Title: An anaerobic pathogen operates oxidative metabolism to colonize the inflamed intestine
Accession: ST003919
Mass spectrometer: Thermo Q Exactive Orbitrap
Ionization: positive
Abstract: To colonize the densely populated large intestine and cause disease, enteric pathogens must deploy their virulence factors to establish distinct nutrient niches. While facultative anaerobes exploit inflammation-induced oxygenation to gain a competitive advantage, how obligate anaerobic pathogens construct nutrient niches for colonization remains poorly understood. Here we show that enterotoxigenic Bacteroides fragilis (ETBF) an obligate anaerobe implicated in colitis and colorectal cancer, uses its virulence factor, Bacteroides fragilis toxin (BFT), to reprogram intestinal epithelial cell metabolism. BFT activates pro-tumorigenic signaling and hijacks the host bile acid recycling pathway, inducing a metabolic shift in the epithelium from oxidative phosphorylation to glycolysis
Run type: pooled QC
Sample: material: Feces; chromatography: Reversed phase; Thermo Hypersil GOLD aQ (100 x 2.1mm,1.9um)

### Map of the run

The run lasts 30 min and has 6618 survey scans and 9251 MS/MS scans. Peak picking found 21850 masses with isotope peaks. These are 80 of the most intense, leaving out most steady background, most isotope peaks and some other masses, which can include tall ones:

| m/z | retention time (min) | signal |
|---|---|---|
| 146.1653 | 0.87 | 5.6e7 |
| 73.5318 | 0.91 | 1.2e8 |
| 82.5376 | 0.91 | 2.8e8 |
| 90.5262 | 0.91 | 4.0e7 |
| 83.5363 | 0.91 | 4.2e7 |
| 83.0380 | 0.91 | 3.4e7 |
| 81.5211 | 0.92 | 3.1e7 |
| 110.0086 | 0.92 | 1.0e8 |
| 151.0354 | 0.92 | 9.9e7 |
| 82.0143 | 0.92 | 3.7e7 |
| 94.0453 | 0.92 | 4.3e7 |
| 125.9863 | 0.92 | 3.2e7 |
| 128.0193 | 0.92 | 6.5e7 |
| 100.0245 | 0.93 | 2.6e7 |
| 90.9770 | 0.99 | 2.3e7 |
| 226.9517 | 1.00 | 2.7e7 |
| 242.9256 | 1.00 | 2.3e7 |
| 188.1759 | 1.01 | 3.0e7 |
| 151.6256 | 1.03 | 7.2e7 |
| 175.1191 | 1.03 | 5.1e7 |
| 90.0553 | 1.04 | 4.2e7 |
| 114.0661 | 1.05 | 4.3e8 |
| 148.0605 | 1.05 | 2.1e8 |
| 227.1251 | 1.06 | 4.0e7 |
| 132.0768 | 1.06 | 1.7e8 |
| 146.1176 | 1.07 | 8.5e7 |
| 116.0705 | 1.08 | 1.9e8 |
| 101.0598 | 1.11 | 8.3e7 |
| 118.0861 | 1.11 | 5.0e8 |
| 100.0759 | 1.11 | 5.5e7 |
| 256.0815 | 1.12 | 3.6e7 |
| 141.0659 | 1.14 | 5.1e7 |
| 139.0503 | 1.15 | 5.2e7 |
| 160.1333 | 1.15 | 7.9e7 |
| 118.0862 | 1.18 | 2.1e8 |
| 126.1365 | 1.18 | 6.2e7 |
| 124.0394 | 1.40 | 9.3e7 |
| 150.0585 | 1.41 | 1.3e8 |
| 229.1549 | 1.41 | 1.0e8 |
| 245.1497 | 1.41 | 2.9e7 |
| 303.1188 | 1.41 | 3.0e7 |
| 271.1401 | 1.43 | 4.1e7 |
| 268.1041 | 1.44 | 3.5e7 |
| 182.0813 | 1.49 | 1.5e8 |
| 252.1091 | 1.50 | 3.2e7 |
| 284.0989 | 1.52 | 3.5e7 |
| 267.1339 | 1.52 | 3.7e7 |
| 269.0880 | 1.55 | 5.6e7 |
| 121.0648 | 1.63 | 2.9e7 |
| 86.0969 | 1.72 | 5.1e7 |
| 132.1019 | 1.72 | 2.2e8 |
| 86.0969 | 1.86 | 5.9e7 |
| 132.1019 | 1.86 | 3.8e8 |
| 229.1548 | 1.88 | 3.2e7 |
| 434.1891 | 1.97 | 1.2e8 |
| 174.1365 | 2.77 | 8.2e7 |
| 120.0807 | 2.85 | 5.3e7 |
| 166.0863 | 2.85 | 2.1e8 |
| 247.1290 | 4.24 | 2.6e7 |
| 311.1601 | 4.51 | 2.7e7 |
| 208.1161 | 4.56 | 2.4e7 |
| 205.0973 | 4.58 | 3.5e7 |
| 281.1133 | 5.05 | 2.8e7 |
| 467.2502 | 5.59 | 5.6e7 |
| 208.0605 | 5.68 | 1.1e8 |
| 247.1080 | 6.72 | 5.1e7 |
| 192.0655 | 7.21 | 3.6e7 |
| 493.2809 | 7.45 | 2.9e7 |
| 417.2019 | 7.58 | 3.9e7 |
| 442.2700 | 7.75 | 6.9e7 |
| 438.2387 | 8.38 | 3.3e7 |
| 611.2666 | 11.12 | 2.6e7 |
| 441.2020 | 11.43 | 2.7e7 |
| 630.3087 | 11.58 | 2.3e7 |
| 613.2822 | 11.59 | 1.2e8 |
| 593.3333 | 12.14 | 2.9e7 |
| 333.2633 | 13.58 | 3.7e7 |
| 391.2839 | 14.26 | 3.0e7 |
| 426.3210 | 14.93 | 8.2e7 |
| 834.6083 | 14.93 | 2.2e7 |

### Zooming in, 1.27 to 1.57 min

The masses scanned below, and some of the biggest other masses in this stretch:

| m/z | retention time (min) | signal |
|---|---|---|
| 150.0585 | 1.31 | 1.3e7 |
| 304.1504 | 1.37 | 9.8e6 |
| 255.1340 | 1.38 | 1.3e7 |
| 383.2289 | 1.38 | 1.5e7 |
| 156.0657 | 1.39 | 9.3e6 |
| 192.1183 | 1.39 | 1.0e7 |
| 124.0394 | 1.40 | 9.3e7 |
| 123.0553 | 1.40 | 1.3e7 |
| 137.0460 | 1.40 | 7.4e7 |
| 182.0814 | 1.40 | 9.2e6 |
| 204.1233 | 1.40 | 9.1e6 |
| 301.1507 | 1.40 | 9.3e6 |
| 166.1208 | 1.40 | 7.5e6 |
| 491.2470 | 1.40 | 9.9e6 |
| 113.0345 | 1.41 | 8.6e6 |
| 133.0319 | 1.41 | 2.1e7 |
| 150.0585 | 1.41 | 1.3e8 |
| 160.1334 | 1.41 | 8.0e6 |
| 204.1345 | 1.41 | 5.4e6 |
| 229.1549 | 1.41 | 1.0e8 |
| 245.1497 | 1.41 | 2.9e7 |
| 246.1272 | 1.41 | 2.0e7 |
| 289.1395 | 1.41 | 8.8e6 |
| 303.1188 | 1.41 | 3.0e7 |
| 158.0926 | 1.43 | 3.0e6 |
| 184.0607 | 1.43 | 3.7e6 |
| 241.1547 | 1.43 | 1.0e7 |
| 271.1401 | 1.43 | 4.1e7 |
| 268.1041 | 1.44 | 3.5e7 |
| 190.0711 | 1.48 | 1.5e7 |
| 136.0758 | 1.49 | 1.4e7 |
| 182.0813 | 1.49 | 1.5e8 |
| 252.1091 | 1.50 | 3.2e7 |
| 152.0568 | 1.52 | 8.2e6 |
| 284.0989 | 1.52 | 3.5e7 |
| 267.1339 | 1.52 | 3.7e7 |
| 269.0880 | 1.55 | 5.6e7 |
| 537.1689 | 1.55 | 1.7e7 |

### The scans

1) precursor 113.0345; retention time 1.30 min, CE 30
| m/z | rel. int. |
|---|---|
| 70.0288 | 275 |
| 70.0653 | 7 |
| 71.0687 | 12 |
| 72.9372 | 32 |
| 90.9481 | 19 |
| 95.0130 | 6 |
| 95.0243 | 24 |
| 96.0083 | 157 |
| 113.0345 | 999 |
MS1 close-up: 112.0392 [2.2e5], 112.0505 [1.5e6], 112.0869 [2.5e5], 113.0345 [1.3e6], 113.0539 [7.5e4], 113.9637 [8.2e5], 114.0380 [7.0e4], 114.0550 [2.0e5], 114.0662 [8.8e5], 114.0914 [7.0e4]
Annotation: Uracil, C4H4N2O2, [M+H]+, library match (level 2). SMILES O=c1cc[nH]c(=O)[nH]1. Compound class: Organoheterocyclic compounds > Diazines.
Peaks: m/z 70.0288 C3H4NO+ (loss of HNCO); m/z 95.0243 C4H3N2O+ (loss of H2O); m/z 96.0083 C4H2NO2+ (loss of NH3); m/z 113.0345 C4H5N2O2+ (precursor)

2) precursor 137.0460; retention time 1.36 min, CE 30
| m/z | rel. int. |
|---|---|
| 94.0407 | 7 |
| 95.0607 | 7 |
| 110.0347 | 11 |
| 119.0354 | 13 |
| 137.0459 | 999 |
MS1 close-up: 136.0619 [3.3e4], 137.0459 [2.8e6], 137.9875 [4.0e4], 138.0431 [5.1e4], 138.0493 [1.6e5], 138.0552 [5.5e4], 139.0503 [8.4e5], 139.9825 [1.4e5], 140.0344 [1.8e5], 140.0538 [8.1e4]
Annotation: Tentatively Hypoxanthine, Oc1ncnc2nc[nH]c12 or a related isomer (C5H4N4O, [M+H]+). Estimated probability 0.52.
Ranked candidates for C5H4N4O [M+H]+: Hypoxanthine, Oc1ncnc2nc[nH]c12, p=0.41; Allopurinol, Oc1ncnc2n[nH]cc12, p=0.08; none of these, p=0.51
Peaks: m/z 94.0407 C4H4N3+ (loss of HNCO); m/z 110.0347 C4H4N3O+ (loss of HCN); m/z 119.0354 C5H3N4+ (loss of H2O); m/z 137.0459 C5H5N4O+ (precursor)

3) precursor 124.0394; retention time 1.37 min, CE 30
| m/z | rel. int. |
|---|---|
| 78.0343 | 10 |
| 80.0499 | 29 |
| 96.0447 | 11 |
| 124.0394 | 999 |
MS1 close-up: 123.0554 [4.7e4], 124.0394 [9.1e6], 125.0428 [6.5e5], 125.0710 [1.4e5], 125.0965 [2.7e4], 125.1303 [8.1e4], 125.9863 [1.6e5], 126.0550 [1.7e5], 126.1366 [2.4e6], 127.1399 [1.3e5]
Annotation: [M+H]+ of C6H5NO2, probably nicotinic acid, O=C(O)c1cccnc1. Estimated probability 0.88. Class: Pyridines and derivatives.
Ranked candidates for C6H5NO2 [M+H]+: nicotinic acid, O=C(O)c1cccnc1, p=0.88; none of these, p=0.12
Peaks: m/z 78.0343 C5H4N+ (loss of CH2O2); m/z 80.0499 C5H6N+ (loss of CO2); m/z 96.0447 C5H6NO+ (loss of CO); m/z 124.0394 C6H6NO2+ (precursor)

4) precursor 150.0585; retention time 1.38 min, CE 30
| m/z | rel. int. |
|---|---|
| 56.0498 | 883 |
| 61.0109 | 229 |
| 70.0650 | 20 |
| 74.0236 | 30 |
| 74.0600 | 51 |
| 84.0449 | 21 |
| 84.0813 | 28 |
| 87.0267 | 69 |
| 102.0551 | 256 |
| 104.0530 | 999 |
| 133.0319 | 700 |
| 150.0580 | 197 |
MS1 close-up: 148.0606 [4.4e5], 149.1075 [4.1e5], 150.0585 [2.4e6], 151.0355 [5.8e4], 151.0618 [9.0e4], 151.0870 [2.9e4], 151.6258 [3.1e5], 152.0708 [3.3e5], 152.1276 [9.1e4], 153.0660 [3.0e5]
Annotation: [M+H]+, C5H11NO2S, CSCCC(N)C(=O)O, Methionine [level 2]. (Carboxylic acids and derivatives).
Peaks: m/z 56.0498 C3H6N+ (loss of C2H6O2S); m/z 61.0109 C2H5S+ (loss of C3H7NO2); m/z 74.0236 C2H4NO2+ (loss of C3H8S); m/z 74.0600 C3H8NO+ (loss of C2H4OS); m/z 84.0449 C4H6NO+; m/z 87.0267 C4H7S+ (loss of CH5NO2); m/z 102.0551 C4H8NO2+ (loss of CH4S); m/z 104.0530 C4H10NS+ (loss of CH2O2); m/z 133.0319 C5H9O2S+ (loss of NH3); m/z 150.0580 C5H12NO2S+ (precursor)

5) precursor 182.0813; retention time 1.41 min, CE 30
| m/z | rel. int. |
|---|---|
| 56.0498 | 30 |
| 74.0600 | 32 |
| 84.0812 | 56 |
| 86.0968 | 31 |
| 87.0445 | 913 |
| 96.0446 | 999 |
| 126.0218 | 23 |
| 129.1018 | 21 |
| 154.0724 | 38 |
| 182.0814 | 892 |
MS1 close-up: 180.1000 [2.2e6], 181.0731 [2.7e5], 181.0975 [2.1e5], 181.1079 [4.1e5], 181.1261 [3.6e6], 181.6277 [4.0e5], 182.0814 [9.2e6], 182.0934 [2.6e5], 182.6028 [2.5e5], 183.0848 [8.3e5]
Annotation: Ion formula C9H12NO3+; adduct and structure open. Estimated probability 0.98.
Ranked candidates for C9H11NO3 [M+H]+: 4-(4-oxo-1-pyridinyl)butanoic acid, O=C(O)CCCn1ccc(=O)cc1, p=0.37; O=C([O-])CCC[n+]1cccc(O)c1 (in silico), p=0.03; none of these, p=0.60
Peaks: m/z 84.0812 C5H10N+ (loss of C4H2O3); m/z 87.0445 C4H7O2+ (loss of C5H5NO); m/z 96.0446 C5H6NO+ (loss of C4H6O2); m/z 182.0814 C9H12NO3+ (precursor)

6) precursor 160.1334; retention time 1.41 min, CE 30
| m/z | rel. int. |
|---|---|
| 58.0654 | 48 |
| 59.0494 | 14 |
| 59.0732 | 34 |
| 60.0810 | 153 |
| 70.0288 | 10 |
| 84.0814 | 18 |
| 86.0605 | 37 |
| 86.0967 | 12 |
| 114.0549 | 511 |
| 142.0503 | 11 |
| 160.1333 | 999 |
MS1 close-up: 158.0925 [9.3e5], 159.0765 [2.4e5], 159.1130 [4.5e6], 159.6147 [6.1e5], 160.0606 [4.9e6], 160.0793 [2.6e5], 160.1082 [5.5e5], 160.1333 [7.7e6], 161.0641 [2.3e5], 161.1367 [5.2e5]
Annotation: Tentative composition C8H18NO2+.

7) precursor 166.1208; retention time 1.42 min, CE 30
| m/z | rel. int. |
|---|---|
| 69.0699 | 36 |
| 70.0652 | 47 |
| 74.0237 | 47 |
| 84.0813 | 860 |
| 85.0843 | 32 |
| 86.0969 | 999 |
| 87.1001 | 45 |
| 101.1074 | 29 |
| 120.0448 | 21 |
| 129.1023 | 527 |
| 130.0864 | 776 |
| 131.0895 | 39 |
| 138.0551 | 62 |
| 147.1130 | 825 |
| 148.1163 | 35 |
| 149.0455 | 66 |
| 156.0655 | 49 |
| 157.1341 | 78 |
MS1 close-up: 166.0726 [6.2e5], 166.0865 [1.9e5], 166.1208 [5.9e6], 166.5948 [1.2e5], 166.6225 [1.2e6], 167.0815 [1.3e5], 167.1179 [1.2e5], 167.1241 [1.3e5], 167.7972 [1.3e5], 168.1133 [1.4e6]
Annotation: Likely multiply charged ion. Another ion of the same compound would help confirm this. Estimated probability 0.90.

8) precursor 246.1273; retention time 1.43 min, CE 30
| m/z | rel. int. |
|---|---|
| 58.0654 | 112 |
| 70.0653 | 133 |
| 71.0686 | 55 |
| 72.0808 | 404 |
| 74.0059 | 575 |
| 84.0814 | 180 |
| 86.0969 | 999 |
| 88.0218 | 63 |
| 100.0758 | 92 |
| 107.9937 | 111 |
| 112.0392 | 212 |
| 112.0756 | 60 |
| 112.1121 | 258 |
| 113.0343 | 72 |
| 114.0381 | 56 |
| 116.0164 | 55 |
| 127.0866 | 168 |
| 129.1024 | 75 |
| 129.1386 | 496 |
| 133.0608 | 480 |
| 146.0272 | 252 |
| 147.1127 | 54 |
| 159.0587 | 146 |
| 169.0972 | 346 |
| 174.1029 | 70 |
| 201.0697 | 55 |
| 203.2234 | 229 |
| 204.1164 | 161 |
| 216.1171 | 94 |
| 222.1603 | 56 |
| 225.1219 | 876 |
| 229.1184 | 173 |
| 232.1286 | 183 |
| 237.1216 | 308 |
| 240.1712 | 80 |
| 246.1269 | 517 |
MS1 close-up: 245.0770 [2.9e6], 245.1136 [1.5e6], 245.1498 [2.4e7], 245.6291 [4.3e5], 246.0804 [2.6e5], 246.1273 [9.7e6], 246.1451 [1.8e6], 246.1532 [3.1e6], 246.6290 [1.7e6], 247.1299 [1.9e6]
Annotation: Likely multiply charged ion. Another ion of the same compound would help confirm this. Estimated probability 0.90.

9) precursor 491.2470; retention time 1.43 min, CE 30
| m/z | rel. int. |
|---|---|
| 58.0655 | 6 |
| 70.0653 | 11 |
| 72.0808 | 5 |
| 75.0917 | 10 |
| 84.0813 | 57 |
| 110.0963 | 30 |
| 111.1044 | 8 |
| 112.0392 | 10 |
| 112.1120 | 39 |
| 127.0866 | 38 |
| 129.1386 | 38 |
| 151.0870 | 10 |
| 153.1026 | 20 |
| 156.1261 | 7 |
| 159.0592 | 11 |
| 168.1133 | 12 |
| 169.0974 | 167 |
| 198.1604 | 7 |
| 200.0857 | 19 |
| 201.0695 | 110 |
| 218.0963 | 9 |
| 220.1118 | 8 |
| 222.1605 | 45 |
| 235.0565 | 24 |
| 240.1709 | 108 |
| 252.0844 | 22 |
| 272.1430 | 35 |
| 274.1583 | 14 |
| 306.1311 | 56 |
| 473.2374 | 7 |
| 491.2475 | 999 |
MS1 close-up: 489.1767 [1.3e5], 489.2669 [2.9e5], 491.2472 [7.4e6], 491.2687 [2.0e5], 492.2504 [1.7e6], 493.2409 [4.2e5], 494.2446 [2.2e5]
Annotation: Low-mass fragments fit 169.0974 C8H13N2O2+, 168.1133 C8H14N3O+, 153.1026 C8H13N2O+, 151.0870 C8H11N2O+, 129.1386 C7H17N2+, 127.0866 C6H11N2O+, 112.1120 C7H14N+, 112.0392 C5H6NO2+, 110.0963 C7H12N+, 84.0813 C5H10N+, 75.0917 C3H11N2+, 70.0653 C4H8N+. Tentative formulas, best first: C28H35N4O2S+ 0.16.

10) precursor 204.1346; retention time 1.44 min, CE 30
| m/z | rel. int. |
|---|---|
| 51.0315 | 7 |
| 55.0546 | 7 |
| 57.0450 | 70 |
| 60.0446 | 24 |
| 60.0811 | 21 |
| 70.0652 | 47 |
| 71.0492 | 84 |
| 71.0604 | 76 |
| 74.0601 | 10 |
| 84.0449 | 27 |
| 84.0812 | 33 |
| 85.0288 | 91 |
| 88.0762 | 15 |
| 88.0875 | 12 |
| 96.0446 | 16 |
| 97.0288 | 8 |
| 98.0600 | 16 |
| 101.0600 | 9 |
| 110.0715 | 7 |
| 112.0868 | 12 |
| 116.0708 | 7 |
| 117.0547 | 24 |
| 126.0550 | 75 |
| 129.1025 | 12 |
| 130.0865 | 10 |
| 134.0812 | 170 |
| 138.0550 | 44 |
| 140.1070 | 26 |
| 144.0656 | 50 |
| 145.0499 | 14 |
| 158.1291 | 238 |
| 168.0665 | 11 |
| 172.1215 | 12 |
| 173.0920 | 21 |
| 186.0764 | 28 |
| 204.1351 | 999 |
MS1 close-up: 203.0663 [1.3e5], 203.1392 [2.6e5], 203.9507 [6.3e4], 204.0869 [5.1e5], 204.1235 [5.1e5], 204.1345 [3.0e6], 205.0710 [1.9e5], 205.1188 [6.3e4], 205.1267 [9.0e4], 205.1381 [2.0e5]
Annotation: Ion C8H18N3O3+, likely [M+H]+ of C8H17N3O3; structure open. Estimated probability 0.96.
Ranked candidates for C8H17N3O3 [M+H]+: CN=C(NC)NCCCC(O)C(=O)O (in silico), p=0.19; none of these, p=0.81
Peaks: m/z 57.0450 C2H5N2+; m/z 60.0446 C2H6NO+; m/z 60.0811 C3H10N+; m/z 70.0652 C4H8N+; m/z 71.0492 C4H7O+; m/z 71.0604 C3H7N2+; m/z 74.0601 C3H8NO+; m/z 84.0449 C4H6NO+; m/z 84.0812 C5H10N+; m/z 85.0288 C4H5O2+; m/z 88.0762 C4H10NO+; m/z 88.0875 C3H10N3+; m/z 96.0446 C5H6NO+; m/z 98.0600 C5H8NO+; m/z 112.0868 C5H10N3+ (loss of C3H8O3); m/z 117.0547 C5H9O3+ (loss of C3H9N3); m/z 126.0550 C6H8NO2+; m/z 129.1025 C6H13N2O+ (loss of C2H5NO2); m/z 130.0865 C6H12NO2+ (loss of C2H6N2O); m/z 134.0812 C5H12NO3+ (loss of C3H6N2); m/z 144.0656 C6H10NO3+ (loss of C2H8N2); m/z 158.1291 C7H16N3O+ (loss of CH2O2); m/z 173.0920 C7H13N2O3+ (loss of CH5N); m/z 204.1351 C8H18N3O3+ (precursor)

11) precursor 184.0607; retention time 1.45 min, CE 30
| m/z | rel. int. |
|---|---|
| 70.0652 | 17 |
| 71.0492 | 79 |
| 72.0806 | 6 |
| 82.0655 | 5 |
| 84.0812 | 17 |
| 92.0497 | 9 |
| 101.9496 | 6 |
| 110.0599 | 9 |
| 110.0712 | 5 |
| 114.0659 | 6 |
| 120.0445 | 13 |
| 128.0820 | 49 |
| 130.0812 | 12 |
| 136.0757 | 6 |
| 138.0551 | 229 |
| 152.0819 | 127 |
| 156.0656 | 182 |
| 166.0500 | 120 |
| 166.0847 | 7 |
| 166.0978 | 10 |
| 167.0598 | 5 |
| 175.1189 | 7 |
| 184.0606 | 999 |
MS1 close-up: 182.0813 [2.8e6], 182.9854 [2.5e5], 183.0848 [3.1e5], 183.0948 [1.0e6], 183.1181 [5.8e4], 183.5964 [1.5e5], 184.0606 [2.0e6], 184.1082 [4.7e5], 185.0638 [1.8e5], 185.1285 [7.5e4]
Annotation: Ion C8H10NO4+, likely [M+H]+ of C8H9NO4; structure open. Estimated probability 0.91.
Peaks: m/z 70.0652 C4H8N+; m/z 71.0492 C4H7O+; m/z 84.0812 C5H10N+ (loss of C3O4); m/z 120.0445 C7H6NO+ (loss of CH2O2 + H2O); m/z 138.0551 C7H8NO2+ (loss of CH2O2); m/z 156.0656 C7H10NO3+ (loss of CO); m/z 166.0500 C8H8NO3+ (loss of H2O); m/z 184.0606 C8H10NO4+ (precursor)

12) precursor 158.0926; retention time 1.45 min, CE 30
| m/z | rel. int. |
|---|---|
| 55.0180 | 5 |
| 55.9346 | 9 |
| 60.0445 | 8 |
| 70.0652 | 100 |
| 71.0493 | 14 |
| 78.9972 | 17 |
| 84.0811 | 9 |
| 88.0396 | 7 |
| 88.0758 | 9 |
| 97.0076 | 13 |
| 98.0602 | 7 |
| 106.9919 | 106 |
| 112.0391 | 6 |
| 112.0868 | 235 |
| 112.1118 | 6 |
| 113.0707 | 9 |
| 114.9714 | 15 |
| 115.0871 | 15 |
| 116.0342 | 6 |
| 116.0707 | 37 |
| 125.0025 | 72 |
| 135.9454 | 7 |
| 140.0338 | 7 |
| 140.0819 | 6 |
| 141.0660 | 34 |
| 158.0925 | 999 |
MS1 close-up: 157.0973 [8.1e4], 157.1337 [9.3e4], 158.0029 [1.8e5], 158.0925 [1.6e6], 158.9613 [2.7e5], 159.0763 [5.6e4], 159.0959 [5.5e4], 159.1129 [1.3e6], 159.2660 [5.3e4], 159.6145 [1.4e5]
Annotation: Ion C6H12N3O2+, likely [M+H]+ of C6H11N3O2; structure open. Estimated probability 0.93. Class: Carboxylic acids and derivatives.
Ranked candidates for C6H11N3O2 [M+H]+: NC1=NCCCC(C(=O)O)N1, p=0.24; none of these, p=0.76
Peaks: m/z 70.0652 C4H8N+ (loss of C2H4N2O2); m/z 71.0493 C4H7O+ (loss of C2H5N3O); m/z 112.0868 C5H10N3+ (loss of CH2O2); m/z 115.0871 C5H11N2O+ (loss of HNCO); m/z 116.0707 C5H10NO2+ (loss of CH2N2); m/z 141.0660 C6H9N2O2+ (loss of NH3); m/z 158.0925 C6H12N3O2+ (precursor)

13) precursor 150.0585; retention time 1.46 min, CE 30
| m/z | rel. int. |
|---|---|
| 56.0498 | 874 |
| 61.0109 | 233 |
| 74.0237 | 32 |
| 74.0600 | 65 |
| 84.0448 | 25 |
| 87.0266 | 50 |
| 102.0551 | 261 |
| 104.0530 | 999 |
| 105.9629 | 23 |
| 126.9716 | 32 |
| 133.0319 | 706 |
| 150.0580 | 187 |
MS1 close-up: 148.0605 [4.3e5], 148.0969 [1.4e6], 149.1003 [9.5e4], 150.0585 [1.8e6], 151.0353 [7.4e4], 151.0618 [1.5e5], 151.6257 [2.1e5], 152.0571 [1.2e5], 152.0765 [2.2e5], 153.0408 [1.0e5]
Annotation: Neutral formula C5H11NO2S ([M+H]+); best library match Methionine, SMILES CSCCC(N)C(=O)O. Class: Organic acids and derivatives > Carboxylic acids and derivatives.
Peaks: m/z 56.0498 C3H6N+ (loss of C2H6O2S); m/z 61.0109 C2H5S+ (loss of C3H7NO2); m/z 74.0237 C2H4NO2+ (loss of C3H8S); m/z 74.0600 C3H8NO+ (loss of C2H4OS); m/z 84.0448 C4H6NO+; m/z 87.0266 C4H7S+ (loss of CH5NO2); m/z 102.0551 C4H8NO2+ (loss of CH4S); m/z 104.0530 C4H10NS+ (loss of CH2O2); m/z 133.0319 C5H9O2S+ (loss of NH3); m/z 150.0580 C5H12NO2S+ (precursor)

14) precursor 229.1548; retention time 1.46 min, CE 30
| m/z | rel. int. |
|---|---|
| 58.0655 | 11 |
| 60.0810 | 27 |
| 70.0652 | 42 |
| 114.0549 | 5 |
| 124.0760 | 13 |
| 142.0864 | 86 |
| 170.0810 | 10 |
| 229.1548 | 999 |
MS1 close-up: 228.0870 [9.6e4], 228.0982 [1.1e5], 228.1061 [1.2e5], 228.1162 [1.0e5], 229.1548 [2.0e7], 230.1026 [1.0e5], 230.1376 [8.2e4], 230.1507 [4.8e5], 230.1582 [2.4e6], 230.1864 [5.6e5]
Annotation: Ion formula C11H21N2O3+; adduct and structure open. Estimated probability 0.99. Class: Carboxylic acids and derivatives.
Peaks: m/z 58.0655 C3H8N+; m/z 60.0810 C3H10N+; m/z 70.0652 C4H8N+; m/z 114.0549 C5H8NO2+; m/z 124.0760 C7H10NO+; m/z 142.0864 C7H12NO2+ (loss of C4H9NO); m/z 170.0810 C8H12NO3+ (loss of C3H9N); m/z 229.1548 C11H21N2O3+ (precursor)

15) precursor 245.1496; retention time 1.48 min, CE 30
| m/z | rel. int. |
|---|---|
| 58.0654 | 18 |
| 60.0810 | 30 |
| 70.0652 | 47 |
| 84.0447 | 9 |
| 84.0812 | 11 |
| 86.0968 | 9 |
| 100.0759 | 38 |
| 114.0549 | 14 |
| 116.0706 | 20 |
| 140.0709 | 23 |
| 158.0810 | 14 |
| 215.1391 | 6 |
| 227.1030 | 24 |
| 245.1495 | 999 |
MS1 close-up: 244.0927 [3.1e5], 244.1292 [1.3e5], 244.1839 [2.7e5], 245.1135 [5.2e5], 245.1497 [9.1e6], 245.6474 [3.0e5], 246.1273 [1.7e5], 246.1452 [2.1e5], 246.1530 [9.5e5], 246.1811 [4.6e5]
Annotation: Ion formula C11H21N2O4+; adduct and structure open. Estimated probability 0.98. Class: Carboxylic acids and derivatives.
Peaks: m/z 58.0654 C3H8N+; m/z 60.0810 C3H10N+; m/z 70.0652 C4H8N+; m/z 84.0447 C4H6NO+; m/z 84.0812 C5H10N+; m/z 86.0968 C5H12N+; m/z 100.0759 C5H10NO+; m/z 114.0549 C5H8NO2+; m/z 116.0706 C5H10NO2+; m/z 140.0709 C7H10NO2+; m/z 158.0810 C7H12NO3+ (loss of C4H9NO); m/z 215.1391 C10H19N2O3+ (loss of CH2O); m/z 245.1495 C11H21N2O4+ (precursor)

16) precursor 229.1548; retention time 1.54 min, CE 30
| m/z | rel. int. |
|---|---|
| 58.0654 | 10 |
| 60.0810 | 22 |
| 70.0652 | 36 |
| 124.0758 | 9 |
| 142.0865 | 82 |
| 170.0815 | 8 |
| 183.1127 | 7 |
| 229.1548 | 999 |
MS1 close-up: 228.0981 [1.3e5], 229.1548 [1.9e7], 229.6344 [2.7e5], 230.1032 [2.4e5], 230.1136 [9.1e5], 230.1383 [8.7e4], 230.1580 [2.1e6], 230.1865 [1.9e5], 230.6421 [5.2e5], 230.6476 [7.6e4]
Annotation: [M]+ of C11H21N2O3, probably Tmap, CC(C(=O)N1CCCC1C(=O)[O-])[N+](C)(C)C. Estimated probability 0.70. Class: Carboxylic acids and derivatives.
Ranked candidates for C11H20N2O3 [M]+: Tmap, CC(C(=O)N1CCCC1C(=O)[O-])[N+](C)(C)C, p=0.70; none of these, p=0.30
Peaks: m/z 58.0654 C3H8N+; m/z 60.0810 C3H10N+ protonated trimethylamine; m/z 70.0652 C4H8N+ pyrrolinium (proline/pyrrolidine immonium); m/z 124.0758 C7H10NO+; m/z 142.0865 C7H12NO2+ (loss of C4H9NO); m/z 170.0815 C8H12NO3+ (loss of C3H9N); m/z 183.1127 C9H15N2O2+ (loss of C2H6O); m/z 229.1548 C11H21N2O3+ (precursor)

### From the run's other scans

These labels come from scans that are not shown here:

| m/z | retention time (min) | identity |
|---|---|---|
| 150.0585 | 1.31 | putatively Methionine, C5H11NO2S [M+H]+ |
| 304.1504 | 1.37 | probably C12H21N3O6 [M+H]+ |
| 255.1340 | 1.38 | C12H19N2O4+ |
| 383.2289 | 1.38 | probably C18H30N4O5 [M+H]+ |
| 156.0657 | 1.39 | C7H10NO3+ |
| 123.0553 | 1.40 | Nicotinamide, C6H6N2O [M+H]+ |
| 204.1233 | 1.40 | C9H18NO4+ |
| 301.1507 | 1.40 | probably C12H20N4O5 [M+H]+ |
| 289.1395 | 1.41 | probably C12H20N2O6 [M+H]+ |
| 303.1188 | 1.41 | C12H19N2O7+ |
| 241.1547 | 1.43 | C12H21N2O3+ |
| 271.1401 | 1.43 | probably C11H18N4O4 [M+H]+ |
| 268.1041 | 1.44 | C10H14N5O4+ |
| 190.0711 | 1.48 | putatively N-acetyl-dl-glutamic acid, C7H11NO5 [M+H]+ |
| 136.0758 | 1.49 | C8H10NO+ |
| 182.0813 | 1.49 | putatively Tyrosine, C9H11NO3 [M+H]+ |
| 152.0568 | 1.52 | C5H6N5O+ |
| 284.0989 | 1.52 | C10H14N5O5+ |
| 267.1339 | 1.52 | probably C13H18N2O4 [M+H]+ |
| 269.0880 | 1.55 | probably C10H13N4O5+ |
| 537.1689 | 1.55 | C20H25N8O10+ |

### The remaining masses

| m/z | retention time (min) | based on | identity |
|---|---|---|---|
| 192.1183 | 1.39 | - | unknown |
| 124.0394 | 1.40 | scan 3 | likely nicotinic acid, C6H5NO2 [M+H]+ |
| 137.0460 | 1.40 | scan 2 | tentatively Hypoxanthine or an isomer, C5H4N4O [M+H]+ |
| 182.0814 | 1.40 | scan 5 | C9H12NO3+ |
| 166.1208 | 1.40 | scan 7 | probably a multiply charged ion |
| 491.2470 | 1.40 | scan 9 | unknown |
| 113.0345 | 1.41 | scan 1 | putatively Uracil, C4H4N2O2 [M+H]+ |
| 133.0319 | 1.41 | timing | probably [M+H-NH3]+ of the molecule that gives 150.0585 (putatively Methionine) |
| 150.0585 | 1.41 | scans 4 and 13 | putatively Methionine, C5H11NO2S [M+H]+ |
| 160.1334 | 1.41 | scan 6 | tentatively C8H18NO2+ |
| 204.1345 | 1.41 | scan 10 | probably C8H17N3O3 [M+H]+ |
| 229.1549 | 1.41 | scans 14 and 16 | likely Tmap, C11H21N2O3 [M]+ |
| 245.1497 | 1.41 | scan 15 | C11H21N2O4+ |
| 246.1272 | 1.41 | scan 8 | probably a multiply charged ion |
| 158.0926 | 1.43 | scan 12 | probably C6H11N3O2 [M+H]+ |
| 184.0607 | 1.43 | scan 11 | probably C8H9NO4 [M+H]+ |
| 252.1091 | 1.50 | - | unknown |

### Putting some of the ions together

- At 1.41 min, 2 masses probably come from one molecule, putatively Methionine (C5H11NO2S): 150.0585 [M+H]+ and 133.0319 [M+H-NH3]+.